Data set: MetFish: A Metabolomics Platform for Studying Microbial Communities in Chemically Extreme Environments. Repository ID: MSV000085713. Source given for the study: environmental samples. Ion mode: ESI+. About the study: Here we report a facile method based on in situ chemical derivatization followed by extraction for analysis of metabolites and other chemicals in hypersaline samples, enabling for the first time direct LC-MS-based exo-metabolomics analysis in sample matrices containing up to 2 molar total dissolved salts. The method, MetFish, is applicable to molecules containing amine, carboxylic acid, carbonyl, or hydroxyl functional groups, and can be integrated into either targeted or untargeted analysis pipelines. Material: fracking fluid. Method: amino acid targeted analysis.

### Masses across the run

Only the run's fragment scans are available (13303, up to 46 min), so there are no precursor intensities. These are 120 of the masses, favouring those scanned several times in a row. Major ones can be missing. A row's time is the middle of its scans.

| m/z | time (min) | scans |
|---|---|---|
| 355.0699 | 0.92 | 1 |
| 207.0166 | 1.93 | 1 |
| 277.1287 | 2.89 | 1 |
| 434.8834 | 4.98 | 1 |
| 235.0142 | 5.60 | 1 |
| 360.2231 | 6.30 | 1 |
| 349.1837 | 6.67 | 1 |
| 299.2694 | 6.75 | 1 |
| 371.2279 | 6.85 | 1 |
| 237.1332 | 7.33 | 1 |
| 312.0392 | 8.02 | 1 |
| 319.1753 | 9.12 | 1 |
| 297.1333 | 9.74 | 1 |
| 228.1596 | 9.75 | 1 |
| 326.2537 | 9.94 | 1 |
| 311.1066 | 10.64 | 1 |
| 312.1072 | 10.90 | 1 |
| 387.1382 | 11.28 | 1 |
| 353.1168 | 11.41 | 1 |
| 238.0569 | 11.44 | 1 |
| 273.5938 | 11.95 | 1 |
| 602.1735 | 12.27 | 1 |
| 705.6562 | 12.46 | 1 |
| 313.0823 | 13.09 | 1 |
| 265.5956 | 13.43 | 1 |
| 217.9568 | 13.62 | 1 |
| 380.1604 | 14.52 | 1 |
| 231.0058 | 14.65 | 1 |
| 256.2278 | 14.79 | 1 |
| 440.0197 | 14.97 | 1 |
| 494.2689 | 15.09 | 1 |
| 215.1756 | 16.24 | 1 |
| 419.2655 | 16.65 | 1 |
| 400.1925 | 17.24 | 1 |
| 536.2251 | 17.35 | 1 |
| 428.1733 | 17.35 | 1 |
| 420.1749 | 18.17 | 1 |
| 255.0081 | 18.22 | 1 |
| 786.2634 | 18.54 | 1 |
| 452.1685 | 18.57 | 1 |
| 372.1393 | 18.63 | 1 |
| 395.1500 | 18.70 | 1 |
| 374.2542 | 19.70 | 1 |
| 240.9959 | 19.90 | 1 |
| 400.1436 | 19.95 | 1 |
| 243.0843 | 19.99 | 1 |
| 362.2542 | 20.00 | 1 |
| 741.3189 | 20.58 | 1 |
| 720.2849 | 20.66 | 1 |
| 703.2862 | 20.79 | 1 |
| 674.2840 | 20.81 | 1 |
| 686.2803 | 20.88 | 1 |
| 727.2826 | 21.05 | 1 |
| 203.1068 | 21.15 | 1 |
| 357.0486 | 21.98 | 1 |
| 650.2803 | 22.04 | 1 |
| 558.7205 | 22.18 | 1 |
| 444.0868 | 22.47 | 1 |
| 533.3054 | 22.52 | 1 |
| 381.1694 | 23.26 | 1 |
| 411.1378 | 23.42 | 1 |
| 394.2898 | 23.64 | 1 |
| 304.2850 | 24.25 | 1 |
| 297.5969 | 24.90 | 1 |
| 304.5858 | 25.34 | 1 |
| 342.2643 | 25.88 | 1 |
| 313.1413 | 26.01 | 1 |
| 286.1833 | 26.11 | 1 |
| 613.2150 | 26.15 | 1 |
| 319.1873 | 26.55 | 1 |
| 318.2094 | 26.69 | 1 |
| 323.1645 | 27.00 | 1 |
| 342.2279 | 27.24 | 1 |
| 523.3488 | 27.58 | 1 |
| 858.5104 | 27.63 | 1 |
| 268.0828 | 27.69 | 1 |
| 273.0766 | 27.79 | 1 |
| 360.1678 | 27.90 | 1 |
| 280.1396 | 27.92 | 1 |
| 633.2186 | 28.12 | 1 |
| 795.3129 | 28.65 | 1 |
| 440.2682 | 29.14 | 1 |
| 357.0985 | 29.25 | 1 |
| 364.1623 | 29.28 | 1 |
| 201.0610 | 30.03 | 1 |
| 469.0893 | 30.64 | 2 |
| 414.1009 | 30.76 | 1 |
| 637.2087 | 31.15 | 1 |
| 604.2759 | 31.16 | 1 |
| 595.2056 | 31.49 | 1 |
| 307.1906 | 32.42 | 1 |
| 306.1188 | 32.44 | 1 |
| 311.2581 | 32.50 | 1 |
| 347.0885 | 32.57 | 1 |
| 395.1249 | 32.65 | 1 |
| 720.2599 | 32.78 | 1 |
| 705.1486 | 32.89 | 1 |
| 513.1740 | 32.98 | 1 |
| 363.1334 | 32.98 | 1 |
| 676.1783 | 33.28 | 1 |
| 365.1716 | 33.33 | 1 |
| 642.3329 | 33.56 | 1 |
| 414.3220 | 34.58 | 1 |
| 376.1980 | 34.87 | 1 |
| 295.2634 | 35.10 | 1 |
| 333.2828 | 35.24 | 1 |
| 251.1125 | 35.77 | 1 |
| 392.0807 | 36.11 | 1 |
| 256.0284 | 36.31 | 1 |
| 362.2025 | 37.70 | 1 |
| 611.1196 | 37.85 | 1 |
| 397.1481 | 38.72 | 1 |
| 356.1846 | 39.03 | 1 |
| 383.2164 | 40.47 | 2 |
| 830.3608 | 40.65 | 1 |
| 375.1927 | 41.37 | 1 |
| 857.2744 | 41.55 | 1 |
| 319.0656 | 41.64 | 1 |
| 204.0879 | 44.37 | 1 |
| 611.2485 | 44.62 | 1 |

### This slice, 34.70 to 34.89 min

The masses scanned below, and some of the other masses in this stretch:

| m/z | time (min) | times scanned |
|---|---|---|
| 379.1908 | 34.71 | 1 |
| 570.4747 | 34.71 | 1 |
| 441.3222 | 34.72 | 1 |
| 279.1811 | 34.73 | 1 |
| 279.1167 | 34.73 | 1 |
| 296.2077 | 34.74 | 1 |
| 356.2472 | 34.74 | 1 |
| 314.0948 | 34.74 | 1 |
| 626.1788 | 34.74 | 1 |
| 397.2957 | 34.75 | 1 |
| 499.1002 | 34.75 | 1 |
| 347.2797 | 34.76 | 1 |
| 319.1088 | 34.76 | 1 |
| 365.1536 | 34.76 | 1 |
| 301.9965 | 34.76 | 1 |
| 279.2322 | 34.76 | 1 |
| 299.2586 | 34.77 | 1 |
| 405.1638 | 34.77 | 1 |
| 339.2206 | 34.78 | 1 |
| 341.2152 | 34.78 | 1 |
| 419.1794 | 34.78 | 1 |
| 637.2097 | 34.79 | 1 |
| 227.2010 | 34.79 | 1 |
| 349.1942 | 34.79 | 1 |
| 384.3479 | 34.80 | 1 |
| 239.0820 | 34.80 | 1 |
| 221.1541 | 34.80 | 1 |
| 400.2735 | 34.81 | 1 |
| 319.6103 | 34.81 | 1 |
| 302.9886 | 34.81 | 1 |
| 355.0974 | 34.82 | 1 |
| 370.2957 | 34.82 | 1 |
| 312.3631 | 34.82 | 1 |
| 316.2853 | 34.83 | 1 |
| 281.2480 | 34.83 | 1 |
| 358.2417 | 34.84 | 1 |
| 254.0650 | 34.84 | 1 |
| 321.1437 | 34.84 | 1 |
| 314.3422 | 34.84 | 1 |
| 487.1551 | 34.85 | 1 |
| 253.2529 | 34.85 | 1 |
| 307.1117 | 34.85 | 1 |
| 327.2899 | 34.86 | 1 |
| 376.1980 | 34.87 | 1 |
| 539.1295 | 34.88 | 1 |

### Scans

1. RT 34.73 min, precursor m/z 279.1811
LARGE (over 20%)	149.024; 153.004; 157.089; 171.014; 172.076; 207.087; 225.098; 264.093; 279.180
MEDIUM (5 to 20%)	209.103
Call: No formula scored well. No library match.

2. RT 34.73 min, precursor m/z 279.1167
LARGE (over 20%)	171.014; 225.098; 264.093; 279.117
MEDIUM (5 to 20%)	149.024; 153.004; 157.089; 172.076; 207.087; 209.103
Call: C14H19N2O2S+; most likely C14H18N2O2S as [M+H]+. No structure assigned.

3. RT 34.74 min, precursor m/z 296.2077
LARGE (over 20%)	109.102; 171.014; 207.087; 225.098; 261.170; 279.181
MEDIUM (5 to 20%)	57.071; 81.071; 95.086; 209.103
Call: Precursor loses NH3 to 279.181. Low-mass fragments fit 95.086 C7H11+, 81.071 C6H9+, 57.071 C4H9+. No formula scored well. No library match.

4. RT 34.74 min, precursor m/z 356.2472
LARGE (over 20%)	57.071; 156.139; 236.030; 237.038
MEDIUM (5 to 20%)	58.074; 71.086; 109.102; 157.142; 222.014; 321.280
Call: Low-mass fragments fit 109.102 C8H13+, 71.086 C5H11+, 57.071 C4H9+. No formula scored well. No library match.

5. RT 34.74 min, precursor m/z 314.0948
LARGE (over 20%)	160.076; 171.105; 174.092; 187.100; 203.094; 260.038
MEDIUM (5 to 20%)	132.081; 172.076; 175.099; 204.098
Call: Tentative composition C18H17ClNO2+.
Peak formulas, by exact mass:
132.081 C9H10N+
160.076 C10H10NO+
172.076 C11H10NO+
187.100 C12H13NO+•
203.094 C12H13NO2+•

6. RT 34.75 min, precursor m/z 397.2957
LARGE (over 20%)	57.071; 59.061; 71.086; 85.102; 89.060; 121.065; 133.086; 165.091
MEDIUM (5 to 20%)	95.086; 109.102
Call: C23H41O5+; most likely C23H40O5 as [M+H]+. No structure assigned.
Peak formulas, by exact mass:
57.071 C4H9+
71.086 C5H11+
85.102 C6H13+
95.086 C7H11+
109.102 C8H13+
121.065 C8H9O+
165.091 C10H13O2+
Chance of each structure for C23H40O5 [M+H]+:
nonoxynol 4, CCCCCCCCCc1ccc(OCCOCCOCCOCCO)cc1 29%
CCCCCCC(C)(C)c1ccc(OCCOCCOCCOCCO)cc1 12%
other 59%

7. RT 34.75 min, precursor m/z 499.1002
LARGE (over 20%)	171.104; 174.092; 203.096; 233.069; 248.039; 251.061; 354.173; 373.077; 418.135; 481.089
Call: Candidate ion formulas, none certain: C24H23N2O6S2+ 0.37. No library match.

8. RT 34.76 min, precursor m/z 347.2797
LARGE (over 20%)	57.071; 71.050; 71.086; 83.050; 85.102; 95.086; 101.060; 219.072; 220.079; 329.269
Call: C19H39O5+; most likely C19H38O5 as [M+H]+. No structure assigned.
Peak formulas, by exact mass:
57.071 C4H9+
71.050 C4H7O+
71.086 C5H11+
83.050 C5H7O+
85.102 C6H13+
95.086 C7H11+
101.060 C5H9O2+
329.269 C19H37O4+ loss of H2O

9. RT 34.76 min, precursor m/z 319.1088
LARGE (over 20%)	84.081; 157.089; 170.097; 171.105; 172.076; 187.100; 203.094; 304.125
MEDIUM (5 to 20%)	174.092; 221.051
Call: Low-mass fragments fit 84.081 C5H10N+. Possible markers: 84.081 (lysine or pipecolate immonium). No formula scored well. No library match.

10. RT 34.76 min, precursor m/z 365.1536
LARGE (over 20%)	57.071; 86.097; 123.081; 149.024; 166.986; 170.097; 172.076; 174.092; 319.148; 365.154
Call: Tentatively CC(C)CC(NS(=O)(=O)c1cccc2c(N(C)C)cccc12)C(=O)O or a related isomer (C18H24N2O4S, [M+H]+).
Peak formulas, by exact mass:
57.071 C4H9+
86.097 C5H12N+
123.081 C8H11O+
149.024 C8H5O3+
172.076 C11H10NO+
319.148 C17H23N2O2S+ loss of CH2O2
365.154 C18H25N2O4S+ precursor
Chance of each structure for C18H24N2O4S [M+H]+:
CC(C)CC(NS(=O)(=O)c1cccc2c(N(C)C)cccc12)C(=O)O 5%
CCC(C)C(NS(=O)(=O)c1cccc2c(N(C)C)cccc12)C(=O)O 5%
other 90%

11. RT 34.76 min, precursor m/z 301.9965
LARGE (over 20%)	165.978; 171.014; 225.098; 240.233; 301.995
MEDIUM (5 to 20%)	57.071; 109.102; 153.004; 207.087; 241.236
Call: Low-mass fragments fit 57.071 C4H9+. No formula scored well. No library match.

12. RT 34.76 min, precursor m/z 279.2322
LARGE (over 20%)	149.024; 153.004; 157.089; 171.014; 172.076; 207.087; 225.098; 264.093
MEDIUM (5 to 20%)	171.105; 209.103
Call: No formula scored well. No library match.

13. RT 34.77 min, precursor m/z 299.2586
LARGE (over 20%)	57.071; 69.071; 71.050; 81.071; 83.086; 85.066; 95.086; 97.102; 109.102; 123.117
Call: The ion is C18H35O3+.
Peak formulas, by exact mass:
57.071 C4H9+
69.071 C5H9+
71.050 C4H7O+
81.071 C6H9+
83.086 C6H11+
85.066 C5H9O+
95.086 C7H11+
97.102 C7H13+
109.102 C8H13+
123.117 C9H15+

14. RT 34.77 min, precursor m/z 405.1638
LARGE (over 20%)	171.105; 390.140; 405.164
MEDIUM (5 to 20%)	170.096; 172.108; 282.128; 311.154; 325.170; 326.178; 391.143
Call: C24H25N2O2S+; most likely C24H24N2O2S as [M+H]+. No structure assigned.
Peak formulas, by exact mass:
390.140 C23H22N2O2S+•
405.164 C24H25N2O2S+ precursor
Chance of each structure for C24H24N2O2S [M+H]+:
CN(C)c1cccc2c(S(=O)(=O)c3cccc4c(N(C)C)cccc34)cccc12 46%
Cc1ccc(C)n1-c1ccc(S(=O)(=O)c2ccc(-n3c(C)ccc3C)cc2)cc1 5%
CN(C)c1cccc2cc(S(=O)(=O)c3cccc4c(N(C)C)cccc34)ccc12 3%
other 46%

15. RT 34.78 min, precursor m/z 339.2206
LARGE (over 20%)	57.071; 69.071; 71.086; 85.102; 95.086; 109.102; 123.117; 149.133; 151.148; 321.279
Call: Low-mass fragments fit 151.148 C11H19+, 149.133 C11H17+, 123.117 C9H15+, 109.102 C8H13+, 95.086 C7H11+, 85.102 C6H13+, 71.086 C5H11+, 69.071 C5H9+, 57.071 C4H9+. No formula scored well. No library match.

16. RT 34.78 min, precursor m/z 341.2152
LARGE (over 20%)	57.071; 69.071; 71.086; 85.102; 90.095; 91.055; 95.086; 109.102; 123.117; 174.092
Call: Tentative composition C19H33O3S+. This ion alone may not settle the call.
Peak formulas, by exact mass:
57.071 C4H9+
69.071 C5H9+
71.086 C5H11+
85.102 C6H13+
91.055 C7H7+
95.086 C7H11+
109.102 C8H13+
123.117 C9H15+

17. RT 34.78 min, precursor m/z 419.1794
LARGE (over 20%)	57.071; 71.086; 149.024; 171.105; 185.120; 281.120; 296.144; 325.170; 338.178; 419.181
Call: Low-mass fragments fit 71.086 C5H11+, 57.071 C4H9+. No formula scored well. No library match.

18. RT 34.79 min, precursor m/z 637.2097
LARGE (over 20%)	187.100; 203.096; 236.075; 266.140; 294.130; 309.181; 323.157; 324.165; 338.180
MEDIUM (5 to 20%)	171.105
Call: No formula scored well. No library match.

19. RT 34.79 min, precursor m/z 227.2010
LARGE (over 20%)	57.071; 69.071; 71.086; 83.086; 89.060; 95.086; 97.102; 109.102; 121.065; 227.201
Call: C14H27O2+; most likely C14H26O2 as [M+H]+. No structure assigned.
Peak formulas, by exact mass:
57.071 C4H9+
69.071 C5H9+
71.086 C5H11+
83.086 C6H11+
95.086 C7H11+
97.102 C7H13+
109.102 C8H13+
227.201 C14H27O2+ precursor

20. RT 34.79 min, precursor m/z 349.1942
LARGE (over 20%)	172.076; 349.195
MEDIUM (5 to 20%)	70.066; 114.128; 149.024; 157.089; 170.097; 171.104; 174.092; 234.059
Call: C19H29N2O2S+; most likely C19H28N2O2S as [M+H]+. No structure assigned. This scan alone may not settle the call.
Peak formulas, by exact mass:
70.066 C4H8N+
114.128 C7H16N+
157.089 C11H11N+•
172.076 C11H10NO+
234.059 C12H12NO2S+
349.195 C19H29N2O2S+ precursor
Chance of each structure for C19H28N2O2S [M+H]+:
CCCCN(CCC)S(=O)(=O)c1cccc2c(N(C)C)cccc12 (in silico) 12%
5-(dimethylamino)-N-hexyl-N-methylnaphthalene-1-sulfonamide, CCCCCCN(C)S(=O)(=O)c1cccc2c(N(C)C)cccc12 5%
CCCCCCCNS(=O)(=O)c1cccc2c(N(C)C)cccc12 (in silico) 3%
other 80%

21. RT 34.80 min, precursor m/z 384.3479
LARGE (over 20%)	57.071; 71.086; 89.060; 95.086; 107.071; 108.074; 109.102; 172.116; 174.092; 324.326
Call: Tentative composition C23H46NO3+.
Peak formulas, by exact mass:
57.071 C4H9+
71.086 C5H11+
95.086 C7H11+
107.071 C4H11O3+
109.102 C8H13+
324.326 C21H42NO+ loss of C2H4O2

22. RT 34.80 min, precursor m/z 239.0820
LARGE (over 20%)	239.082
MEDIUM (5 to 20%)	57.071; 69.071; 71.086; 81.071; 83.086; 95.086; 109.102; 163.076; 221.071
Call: Precursor loses H2O to 221.071. Low-mass fragments fit 109.102 C8H13+, 95.086 C7H11+, 83.086 C6H11+, 81.071 C6H9+, 71.086 C5H11+, 69.071 C5H9+, 57.071 C4H9+. No formula scored well. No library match.

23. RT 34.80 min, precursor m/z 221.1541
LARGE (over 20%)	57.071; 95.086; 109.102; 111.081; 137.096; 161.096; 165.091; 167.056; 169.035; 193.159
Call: The ion is C14H21O2+.
Peak formulas, by exact mass:
57.071 C4H9+
95.086 C7H11+
109.102 C8H13+
111.081 C7H11O+
137.096 C9H13O+ loss of C5H8O
161.096 C11H13O+ loss of C3H8O
165.091 C10H13O2+ loss of C4H8
193.159 C13H21O+ loss of CO
Chance of each structure for C14H20O2 [M+H]+:
3,5-Di-tert-butyl-o-benzoquinone, CC(C)(C)C1=CC(=O)C(=O)C(C(C)(C)C)=C1 45%
(4,8-dimethyl-9-tricyclo[5.2.2.01,6]undec-3-enyl) formate, CC1=CCC23CCC(C(C)C2OC=O)C3C1 3%
other 52%

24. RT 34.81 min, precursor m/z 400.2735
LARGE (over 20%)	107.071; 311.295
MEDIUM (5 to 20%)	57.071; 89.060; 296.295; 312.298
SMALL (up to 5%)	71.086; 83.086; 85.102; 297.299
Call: Low-mass fragments fit 107.071 C4H11O3+, 89.060 C4H9O2+, 57.071 C4H9+. No formula scored well. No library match.

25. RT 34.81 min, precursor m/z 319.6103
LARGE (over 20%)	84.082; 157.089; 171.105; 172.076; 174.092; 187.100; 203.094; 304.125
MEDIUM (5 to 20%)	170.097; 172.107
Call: Low-mass fragments fit 84.082 C5H10N+. Possible markers: 84.082 (lysine or pipecolate immonium). No formula scored well. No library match.

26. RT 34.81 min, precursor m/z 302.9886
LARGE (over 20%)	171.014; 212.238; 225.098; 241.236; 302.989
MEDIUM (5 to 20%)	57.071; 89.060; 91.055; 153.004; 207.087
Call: Low-mass fragments fit 91.055 C7H7+, 89.060 C4H9O2+, 57.071 C4H9+. Possible markers: 91.055 (benzyl or tropylium), 89.060 (polyethylene glycol unit). No formula scored well. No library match.

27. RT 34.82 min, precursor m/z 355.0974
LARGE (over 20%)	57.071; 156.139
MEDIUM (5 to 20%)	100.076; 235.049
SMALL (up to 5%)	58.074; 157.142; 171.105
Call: Low-mass fragments fit 100.076 C5H10NO+, 57.071 C4H9+. No formula scored well. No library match.

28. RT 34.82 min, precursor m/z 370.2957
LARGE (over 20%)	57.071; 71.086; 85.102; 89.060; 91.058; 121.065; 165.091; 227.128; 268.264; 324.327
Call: The ion is C21H40NO4+.
Peak formulas, by exact mass:
57.071 C4H9+
71.086 C5H11+
85.102 C6H13+
121.065 C8H9O+
165.091 C10H13O2+
227.128 C12H19O4+
268.264 C17H34NO+

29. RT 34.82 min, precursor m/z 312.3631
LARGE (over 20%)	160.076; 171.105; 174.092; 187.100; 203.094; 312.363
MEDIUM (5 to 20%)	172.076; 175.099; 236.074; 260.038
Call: Tentative composition C21H46N+. This scan alone may not settle the call. Much of the strong signal is not assigned to this ion.

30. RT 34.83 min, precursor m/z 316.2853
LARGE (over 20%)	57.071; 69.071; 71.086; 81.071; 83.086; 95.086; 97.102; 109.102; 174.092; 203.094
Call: The ion is C18H38NO3+.
Peak formulas, by exact mass:
57.071 C4H9+
69.071 C5H9+
71.086 C5H11+
81.071 C6H9+
83.086 C6H11+
95.086 C7H11+
97.102 C7H13+
109.102 C8H13+

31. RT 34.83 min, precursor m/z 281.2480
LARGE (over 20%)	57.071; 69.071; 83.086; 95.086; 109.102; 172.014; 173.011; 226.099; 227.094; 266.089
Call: The ion is C18H33O2+.
Peak formulas, by exact mass:
57.071 C4H9+
69.071 C5H9+
83.086 C6H11+
95.086 C7H11+
109.102 C8H13+

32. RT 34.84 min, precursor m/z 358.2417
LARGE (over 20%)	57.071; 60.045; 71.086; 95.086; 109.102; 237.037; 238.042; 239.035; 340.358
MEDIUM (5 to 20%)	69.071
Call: The ion is C19H36NO3S+.
Peak formulas, by exact mass:
57.071 C4H9+
69.071 C5H9+
71.086 C5H11+
95.086 C7H11+
109.102 C8H13+

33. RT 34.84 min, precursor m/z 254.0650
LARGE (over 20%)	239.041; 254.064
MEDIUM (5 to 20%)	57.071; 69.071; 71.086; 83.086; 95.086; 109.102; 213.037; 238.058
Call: Low-mass fragments fit 95.086 C7H11+, 71.086 C5H11+, 69.071 C5H9+, 57.071 C4H9+. No formula scored well. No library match.

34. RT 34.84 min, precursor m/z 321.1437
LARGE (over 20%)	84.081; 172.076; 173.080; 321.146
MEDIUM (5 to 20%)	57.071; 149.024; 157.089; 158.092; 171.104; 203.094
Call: Low-mass fragments fit 84.081 C5H10N+, 57.071 C4H9+. Possible markers: 84.081 (lysine or pipecolate immonium). No formula scored well. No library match.

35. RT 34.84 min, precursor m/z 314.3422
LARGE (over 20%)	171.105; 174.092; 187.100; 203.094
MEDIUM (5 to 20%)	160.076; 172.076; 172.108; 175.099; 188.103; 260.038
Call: Tentative composition C20H44NO+. Much of the strong signal is not assigned to this ion.

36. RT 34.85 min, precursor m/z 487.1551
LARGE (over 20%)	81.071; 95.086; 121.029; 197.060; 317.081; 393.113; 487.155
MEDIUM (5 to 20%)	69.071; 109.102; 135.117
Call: Candidate ion formulas, none certain: C32H23O5+ 0.68. Under C32H23O5+: assigned product ions: 393.113 C26H17O4+, 317.081 C20H13O4+, 197.060 C13H9O2+, 121.029 C7H5O2+, 81.071 C6H9+, 69.071 C5H9+. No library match.

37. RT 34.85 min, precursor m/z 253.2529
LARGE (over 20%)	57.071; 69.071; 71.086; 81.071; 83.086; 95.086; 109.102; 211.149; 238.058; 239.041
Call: Tentative composition C17H33O+.
Peak formulas, by exact mass:
57.071 C4H9+
69.071 C5H9+
71.086 C5H11+
81.071 C6H9+
83.086 C6H11+
95.086 C7H11+
109.102 C8H13+

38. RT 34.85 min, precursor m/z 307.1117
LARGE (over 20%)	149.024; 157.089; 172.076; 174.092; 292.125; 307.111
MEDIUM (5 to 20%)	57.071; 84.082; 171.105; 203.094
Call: Tentative composition C15H19N2O3S+.
Peak formulas, by exact mass:
57.071 C4H9+
84.082 C5H10N+
149.024 C8H5O3+
157.089 C11H11N+•
172.076 C11H10NO+
307.111 C15H19N2O3S+ precursor

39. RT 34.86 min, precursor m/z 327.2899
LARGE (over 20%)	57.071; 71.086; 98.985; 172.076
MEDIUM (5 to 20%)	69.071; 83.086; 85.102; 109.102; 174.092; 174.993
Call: Tentative composition C20H39O3+.
Peak formulas, by exact mass:
57.071 C4H9+
69.071 C5H9+
71.086 C5H11+
83.086 C6H11+
85.102 C6H13+
109.102 C8H13+

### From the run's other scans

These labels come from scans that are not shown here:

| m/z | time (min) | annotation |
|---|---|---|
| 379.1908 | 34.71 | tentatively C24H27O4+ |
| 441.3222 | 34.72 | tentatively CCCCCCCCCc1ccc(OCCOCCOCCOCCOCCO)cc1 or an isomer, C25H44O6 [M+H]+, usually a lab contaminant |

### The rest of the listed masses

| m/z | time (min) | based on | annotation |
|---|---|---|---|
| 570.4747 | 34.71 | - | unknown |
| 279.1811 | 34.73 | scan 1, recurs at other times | unknown (perhaps background, or a peak's tail) |
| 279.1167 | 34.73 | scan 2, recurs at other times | probably C14H18N2O2S [M+H]+ (perhaps background, or a peak's tail) |
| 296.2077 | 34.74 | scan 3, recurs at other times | unknown (perhaps background, or a peak's tail) |
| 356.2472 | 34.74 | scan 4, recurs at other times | unknown (perhaps background, or a peak's tail) |
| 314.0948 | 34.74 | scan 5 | tentatively C18H17ClNO2+ |
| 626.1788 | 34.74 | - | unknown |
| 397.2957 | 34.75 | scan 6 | probably C23H40O5 [M+H]+ |
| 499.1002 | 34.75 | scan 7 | unknown |
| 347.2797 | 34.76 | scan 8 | probably C19H38O5 [M+H]+ |
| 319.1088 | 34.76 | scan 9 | unknown |
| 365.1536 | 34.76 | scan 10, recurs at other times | tentatively CC(C)CC(NS(=O)(=O)c1cccc2c(N(C)C)cccc12)C(=O)O or an isomer, C18H24N2O4S [M+H]+ (perhaps background, or a peak's tail) |
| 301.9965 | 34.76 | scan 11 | unknown |
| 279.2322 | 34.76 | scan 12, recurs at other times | unknown (perhaps background, or a peak's tail) |
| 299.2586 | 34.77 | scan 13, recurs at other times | C18H35O3+ (perhaps background, or a peak's tail) |
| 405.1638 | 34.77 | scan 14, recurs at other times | probably C24H24N2O2S [M+H]+ (perhaps background, or a peak's tail) |
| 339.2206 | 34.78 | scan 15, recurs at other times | unknown (perhaps background, or a peak's tail) |
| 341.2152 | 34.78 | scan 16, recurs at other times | tentatively C19H33O3S+ (perhaps background, or a peak's tail) |
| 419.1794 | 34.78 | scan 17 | unknown |
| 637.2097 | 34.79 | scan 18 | unknown |
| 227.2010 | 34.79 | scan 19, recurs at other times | probably C14H26O2 [M+H]+ (perhaps background, or a peak's tail) |
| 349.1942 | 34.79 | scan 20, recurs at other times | probably C19H28N2O2S [M+H]+ (perhaps background, or a peak's tail) |
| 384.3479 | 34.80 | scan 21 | tentatively C23H46NO3+ |
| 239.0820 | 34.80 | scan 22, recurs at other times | unknown (perhaps background, or a peak's tail) |
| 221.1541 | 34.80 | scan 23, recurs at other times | C14H21O2+ (perhaps background, or a peak's tail) |
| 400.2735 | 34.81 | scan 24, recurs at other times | unknown (perhaps background, or a peak's tail) |
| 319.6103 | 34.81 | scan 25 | unknown |
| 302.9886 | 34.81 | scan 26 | unknown |
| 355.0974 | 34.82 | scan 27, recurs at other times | unknown (perhaps background, or a peak's tail) |
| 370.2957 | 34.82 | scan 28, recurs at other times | C21H40NO4+ (perhaps background, or a peak's tail) |
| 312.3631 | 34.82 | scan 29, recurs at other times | tentatively C21H46N+ (the spectrum may be mixed) (perhaps background, or a peak's tail) |
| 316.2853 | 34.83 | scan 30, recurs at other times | C18H38NO3+ (perhaps background, or a peak's tail) |
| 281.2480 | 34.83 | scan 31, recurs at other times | C18H33O2+ (perhaps background, or a peak's tail) |
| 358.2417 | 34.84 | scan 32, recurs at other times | C19H36NO3S+ (perhaps background, or a peak's tail) |
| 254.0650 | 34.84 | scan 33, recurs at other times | unknown (perhaps background, or a peak's tail) |
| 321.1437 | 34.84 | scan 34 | unknown |
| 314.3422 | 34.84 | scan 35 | tentatively C20H44NO+ (the spectrum may be mixed) |
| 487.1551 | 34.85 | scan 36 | unknown |
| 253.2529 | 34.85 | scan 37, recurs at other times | tentatively C17H33O+ (perhaps background, or a peak's tail) |
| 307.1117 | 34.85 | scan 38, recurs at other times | tentatively C15H19N2O3S+ (perhaps background, or a peak's tail) |
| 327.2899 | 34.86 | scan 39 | tentatively C20H39O3+ |
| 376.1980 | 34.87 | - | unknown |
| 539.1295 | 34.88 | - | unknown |